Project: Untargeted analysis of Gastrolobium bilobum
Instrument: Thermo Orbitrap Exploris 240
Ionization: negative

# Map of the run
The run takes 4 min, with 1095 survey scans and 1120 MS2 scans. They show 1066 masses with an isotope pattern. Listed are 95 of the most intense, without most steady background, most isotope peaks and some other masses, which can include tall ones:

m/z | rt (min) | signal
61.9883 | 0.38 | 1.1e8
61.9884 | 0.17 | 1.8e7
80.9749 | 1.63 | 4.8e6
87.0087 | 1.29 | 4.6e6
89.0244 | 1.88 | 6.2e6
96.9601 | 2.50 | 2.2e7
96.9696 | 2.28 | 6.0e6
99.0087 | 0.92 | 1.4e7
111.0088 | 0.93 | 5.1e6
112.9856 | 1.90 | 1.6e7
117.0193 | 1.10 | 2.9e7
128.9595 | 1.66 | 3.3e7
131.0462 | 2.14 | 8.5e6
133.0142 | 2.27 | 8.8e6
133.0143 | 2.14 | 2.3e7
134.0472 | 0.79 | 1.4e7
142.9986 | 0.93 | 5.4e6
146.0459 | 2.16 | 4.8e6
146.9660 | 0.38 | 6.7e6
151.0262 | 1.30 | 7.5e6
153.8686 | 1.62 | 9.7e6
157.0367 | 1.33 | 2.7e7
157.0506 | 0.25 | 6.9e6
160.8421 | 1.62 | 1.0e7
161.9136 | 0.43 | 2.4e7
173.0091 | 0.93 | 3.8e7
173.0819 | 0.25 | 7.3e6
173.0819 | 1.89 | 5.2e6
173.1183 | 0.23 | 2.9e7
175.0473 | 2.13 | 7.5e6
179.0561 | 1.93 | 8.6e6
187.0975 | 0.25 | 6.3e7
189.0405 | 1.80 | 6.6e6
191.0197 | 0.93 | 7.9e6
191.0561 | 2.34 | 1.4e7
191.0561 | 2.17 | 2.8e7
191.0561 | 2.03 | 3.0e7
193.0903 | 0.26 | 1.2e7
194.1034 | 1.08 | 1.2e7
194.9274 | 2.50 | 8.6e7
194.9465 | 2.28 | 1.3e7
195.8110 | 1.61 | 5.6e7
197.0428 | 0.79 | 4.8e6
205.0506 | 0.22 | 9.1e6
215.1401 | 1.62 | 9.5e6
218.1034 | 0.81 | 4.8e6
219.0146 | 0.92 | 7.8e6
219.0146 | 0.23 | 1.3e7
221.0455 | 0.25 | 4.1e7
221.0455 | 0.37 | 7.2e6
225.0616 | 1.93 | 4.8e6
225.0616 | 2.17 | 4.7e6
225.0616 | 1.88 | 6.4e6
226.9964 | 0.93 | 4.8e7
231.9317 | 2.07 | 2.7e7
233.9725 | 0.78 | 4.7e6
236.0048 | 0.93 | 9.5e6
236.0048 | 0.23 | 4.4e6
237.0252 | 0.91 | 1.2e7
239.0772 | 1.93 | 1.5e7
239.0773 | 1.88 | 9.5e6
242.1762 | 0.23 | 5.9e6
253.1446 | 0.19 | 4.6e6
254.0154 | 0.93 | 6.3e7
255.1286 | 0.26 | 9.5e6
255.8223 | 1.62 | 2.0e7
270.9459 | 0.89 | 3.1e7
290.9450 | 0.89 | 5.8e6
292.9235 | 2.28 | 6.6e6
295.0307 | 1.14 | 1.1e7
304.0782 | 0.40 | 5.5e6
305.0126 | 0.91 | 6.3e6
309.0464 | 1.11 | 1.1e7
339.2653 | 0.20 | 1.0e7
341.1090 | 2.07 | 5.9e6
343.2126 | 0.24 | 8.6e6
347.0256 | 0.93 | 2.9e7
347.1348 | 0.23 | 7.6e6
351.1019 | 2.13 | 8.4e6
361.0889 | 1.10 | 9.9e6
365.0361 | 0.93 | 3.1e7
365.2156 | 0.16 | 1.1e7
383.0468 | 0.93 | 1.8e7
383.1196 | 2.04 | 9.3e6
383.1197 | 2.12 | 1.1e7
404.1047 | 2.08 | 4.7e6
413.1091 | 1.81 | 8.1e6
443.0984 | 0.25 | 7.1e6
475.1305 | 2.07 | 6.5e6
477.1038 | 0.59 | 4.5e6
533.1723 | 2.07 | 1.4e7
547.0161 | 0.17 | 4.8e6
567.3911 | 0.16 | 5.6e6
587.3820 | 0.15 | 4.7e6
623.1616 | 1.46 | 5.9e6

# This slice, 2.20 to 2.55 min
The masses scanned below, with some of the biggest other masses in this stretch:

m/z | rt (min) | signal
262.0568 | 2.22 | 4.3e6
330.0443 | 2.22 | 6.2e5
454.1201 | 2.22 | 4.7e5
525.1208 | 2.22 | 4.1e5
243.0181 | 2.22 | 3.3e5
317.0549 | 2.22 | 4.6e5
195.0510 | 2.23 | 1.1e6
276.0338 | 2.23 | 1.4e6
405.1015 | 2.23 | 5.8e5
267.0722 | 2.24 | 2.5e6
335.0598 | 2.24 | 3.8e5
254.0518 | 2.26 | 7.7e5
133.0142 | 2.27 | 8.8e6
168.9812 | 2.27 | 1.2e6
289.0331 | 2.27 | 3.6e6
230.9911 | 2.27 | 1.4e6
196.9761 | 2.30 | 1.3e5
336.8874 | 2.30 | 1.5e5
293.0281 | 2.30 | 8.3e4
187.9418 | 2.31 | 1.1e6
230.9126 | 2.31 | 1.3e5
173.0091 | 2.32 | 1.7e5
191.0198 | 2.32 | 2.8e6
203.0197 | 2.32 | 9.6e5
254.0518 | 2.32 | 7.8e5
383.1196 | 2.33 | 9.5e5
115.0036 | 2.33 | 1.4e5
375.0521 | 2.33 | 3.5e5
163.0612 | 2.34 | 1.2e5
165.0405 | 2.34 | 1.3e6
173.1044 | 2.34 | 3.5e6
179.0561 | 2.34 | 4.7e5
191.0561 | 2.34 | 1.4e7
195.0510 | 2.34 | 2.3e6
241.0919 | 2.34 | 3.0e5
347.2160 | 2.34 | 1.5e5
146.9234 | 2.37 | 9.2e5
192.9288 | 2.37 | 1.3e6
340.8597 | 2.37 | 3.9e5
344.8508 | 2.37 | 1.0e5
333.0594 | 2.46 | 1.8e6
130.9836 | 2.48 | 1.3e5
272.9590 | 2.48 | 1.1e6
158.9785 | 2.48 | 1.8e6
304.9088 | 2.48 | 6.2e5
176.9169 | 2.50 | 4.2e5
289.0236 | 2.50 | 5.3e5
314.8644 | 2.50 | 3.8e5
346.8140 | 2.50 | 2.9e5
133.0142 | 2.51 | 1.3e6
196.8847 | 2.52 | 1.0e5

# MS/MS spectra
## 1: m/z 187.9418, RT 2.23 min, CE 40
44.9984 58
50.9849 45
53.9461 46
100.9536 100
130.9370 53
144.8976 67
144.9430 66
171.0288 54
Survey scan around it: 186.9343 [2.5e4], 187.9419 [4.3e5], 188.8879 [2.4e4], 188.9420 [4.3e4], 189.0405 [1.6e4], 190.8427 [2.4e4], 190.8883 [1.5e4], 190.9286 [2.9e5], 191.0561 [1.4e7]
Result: Reads as inorganic or metal-containing ion.

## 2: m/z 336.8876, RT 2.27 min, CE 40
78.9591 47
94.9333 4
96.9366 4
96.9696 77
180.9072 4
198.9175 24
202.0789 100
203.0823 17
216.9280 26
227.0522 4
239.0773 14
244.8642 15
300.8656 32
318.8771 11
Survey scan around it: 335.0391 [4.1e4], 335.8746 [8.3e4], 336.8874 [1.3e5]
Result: Reads as inorganic or metal-containing ion.

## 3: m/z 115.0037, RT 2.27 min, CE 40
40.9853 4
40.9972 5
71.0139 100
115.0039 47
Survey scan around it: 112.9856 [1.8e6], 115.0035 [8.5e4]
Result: Composition C4H3O4-; not identified further.
Peaks:
- m/z 115.0039 C4H3O4- (precursor)
- m/z 71.0139 C3H3O2-

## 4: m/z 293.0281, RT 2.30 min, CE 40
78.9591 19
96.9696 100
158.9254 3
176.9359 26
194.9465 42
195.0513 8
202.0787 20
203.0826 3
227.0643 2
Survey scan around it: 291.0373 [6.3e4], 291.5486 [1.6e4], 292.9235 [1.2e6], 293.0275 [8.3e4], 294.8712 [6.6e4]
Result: Reads as inorganic or metal-containing ion. The spectrum may be mixed.

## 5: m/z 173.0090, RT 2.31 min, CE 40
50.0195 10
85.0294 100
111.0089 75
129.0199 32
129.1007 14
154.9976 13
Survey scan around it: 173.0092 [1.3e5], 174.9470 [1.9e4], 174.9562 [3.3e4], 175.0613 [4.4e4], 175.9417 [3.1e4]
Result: [M-H]- of C6H6O6, probably Aconitic acid, O=C(O)C=C(CC(=O)O)C(=O)O.
Structure candidates for C6H6O6 [M-H]-, most likely first:
- Aconitic acid, O=C(O)C=C(CC(=O)O)C(=O)O 87%
- none of these 13%
Peaks:
- m/z 129.0199 C5H5O4-
- m/z 111.0089 C5H3O3-
- m/z 85.0294 C4H5O2-

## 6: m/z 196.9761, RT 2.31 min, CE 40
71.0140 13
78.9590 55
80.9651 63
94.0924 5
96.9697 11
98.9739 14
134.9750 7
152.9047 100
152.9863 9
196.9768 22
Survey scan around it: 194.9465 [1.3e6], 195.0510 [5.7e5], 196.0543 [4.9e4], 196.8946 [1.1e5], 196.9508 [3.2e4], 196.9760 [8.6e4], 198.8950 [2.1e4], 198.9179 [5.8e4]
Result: [M-H]- of C4H6O7S; best candidate, uncertain: Sulfosuccinic acid, O=C(O)CC(C(=O)O)S(=O)(=O)O. Some main peaks are unassigned, so the spectrum may be mixed. The spectrum may be mixed.

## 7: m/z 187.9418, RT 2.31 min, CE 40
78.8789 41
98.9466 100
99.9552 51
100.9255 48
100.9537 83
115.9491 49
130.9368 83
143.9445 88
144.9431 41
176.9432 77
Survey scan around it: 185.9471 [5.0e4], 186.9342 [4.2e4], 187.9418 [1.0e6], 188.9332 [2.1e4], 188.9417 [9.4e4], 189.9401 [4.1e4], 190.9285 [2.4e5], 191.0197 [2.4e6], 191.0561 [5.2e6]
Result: Reads as inorganic or metal-containing ion.

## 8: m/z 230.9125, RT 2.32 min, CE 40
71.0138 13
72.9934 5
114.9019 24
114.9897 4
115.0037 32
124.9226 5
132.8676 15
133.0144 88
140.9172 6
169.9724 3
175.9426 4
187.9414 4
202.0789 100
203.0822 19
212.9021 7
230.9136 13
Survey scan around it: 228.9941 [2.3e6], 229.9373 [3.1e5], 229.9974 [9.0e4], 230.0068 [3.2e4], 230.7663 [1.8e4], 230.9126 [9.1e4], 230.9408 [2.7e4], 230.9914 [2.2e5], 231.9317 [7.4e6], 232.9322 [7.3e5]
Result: Not annotated. The spectrum may be mixed.

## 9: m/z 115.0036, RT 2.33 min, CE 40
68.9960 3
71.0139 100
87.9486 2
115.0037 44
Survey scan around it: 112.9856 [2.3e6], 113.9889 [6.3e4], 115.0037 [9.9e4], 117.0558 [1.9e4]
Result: Composition C4H3O4-; not identified further.
Peaks:
- m/z 115.0037 C4H3O4- (precursor)
- m/z 71.0139 C3H3O2-

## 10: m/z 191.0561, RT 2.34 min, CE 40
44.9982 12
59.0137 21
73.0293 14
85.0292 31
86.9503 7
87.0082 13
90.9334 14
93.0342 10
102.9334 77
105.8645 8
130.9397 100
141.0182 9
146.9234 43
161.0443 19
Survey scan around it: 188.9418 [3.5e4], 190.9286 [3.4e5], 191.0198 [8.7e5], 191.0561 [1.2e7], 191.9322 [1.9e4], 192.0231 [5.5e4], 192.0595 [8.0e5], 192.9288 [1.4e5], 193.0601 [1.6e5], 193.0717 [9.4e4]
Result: Ion C7H11O6-, likely [M-H]- of C7H12O6; structure open. Some main peaks are unassigned, so the spectrum may be mixed.

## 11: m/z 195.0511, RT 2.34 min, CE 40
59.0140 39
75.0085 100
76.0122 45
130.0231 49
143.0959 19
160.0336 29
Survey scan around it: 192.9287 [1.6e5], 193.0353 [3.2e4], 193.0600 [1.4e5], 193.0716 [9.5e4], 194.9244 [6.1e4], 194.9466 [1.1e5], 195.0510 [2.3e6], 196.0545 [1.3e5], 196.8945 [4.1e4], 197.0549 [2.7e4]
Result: Composition C6H11O7-; not identified further. Some main peaks are unassigned, so the spectrum may be mixed.

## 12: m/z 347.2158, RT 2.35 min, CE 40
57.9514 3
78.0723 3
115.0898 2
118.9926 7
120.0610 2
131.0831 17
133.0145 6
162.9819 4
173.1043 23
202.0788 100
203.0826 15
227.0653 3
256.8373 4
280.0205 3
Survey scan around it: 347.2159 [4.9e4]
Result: Best ion formula, uncertain: C12H27N8O4-. This ion alone may not settle the call. Some main peaks are unassigned, so the spectrum may be mixed.

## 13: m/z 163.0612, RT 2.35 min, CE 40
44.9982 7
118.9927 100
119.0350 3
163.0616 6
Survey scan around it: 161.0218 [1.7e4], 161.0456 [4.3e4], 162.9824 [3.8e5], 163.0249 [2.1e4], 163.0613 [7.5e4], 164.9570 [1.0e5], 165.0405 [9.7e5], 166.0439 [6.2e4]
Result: Composition C6H11O5-; not identified further. Some main peaks are unassigned, so the spectrum may be mixed. The spectrum may be mixed.

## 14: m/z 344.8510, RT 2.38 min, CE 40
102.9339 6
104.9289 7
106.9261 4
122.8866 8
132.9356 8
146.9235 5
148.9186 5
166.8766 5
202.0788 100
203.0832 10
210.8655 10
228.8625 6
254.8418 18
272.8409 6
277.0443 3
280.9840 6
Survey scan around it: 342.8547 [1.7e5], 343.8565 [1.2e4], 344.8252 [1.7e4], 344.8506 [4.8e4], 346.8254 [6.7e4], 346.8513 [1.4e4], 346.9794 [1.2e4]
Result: Reads as inorganic or metal-containing ion.

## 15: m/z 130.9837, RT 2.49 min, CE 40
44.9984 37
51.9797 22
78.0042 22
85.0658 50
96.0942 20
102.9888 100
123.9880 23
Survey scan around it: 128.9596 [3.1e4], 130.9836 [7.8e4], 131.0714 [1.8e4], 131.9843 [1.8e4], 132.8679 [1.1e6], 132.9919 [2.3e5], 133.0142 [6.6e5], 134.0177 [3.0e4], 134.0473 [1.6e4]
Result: Neutral losses: CO to 102.9888.

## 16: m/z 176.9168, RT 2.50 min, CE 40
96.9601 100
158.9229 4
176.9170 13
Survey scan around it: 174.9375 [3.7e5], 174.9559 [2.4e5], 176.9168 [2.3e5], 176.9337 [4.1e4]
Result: Reads as inorganic or metal-containing ion.

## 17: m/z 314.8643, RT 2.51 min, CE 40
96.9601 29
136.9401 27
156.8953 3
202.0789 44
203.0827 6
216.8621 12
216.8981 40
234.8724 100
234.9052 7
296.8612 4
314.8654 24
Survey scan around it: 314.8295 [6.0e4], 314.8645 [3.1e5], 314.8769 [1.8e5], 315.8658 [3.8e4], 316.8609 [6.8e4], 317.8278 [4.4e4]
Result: Reads as inorganic or metal-containing ion.

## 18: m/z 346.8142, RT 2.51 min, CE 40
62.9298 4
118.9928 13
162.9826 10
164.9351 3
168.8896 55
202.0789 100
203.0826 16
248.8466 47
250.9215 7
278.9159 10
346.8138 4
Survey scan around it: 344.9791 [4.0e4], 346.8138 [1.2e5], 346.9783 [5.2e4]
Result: Reads as inorganic or metal-containing ion.

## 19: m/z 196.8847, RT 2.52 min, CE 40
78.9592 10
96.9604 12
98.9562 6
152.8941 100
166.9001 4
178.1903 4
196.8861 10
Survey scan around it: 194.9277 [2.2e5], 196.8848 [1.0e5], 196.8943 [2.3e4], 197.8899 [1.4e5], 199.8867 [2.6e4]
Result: Reads as inorganic or metal-containing ion.

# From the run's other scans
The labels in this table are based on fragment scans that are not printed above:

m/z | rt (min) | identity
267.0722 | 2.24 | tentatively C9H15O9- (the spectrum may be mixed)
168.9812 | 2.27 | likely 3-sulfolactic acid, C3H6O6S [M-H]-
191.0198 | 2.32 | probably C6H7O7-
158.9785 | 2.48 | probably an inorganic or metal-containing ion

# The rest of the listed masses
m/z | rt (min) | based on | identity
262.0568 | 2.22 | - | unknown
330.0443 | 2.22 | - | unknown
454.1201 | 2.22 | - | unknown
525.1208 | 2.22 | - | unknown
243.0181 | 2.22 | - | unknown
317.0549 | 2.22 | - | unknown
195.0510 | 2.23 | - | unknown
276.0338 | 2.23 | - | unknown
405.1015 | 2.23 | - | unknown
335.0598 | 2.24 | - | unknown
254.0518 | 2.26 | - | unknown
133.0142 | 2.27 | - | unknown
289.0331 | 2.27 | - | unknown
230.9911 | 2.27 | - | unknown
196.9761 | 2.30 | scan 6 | tentatively Sulfosuccinic acid, C4H6O7S [M-H]- (the spectrum may be mixed), usually a lab contaminant
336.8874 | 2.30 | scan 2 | probably an inorganic or metal-containing ion
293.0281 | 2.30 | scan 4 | probably an inorganic or metal-containing ion
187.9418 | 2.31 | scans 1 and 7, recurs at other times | probably an inorganic or metal-containing ion (perhaps background, or a peak's tail)
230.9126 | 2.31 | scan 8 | unknown
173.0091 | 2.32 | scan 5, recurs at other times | likely Aconitic acid, C6H6O6 [M-H]- (perhaps background, or a peak's tail)
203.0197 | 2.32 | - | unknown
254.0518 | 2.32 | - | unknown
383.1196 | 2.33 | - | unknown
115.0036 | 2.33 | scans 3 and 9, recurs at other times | C4H3O4- (perhaps background, or a peak's tail)
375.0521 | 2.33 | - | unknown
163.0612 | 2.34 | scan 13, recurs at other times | probably C6H11O5- (the spectrum may be mixed) (perhaps background, or a peak's tail)
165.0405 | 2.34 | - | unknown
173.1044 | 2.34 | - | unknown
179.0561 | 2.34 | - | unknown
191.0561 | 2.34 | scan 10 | probably C7H12O6 [M-H]- (the spectrum may be mixed)
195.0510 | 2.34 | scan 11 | probably C6H11O7- (the spectrum may be mixed)
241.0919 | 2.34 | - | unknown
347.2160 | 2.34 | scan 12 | tentatively C12H27N8O4- (the spectrum may be mixed)
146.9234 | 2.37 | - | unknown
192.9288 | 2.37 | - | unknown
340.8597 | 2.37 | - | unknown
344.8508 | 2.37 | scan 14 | probably an inorganic or metal-containing ion
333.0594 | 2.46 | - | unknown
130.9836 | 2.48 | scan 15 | unknown
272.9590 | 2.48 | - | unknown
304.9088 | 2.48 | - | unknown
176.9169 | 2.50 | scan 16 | probably an inorganic or metal-containing ion
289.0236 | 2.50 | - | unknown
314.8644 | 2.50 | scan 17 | probably an inorganic or metal-containing ion
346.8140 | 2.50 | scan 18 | probably an inorganic or metal-containing ion
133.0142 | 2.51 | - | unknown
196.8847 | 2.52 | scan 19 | probably an inorganic or metal-containing ion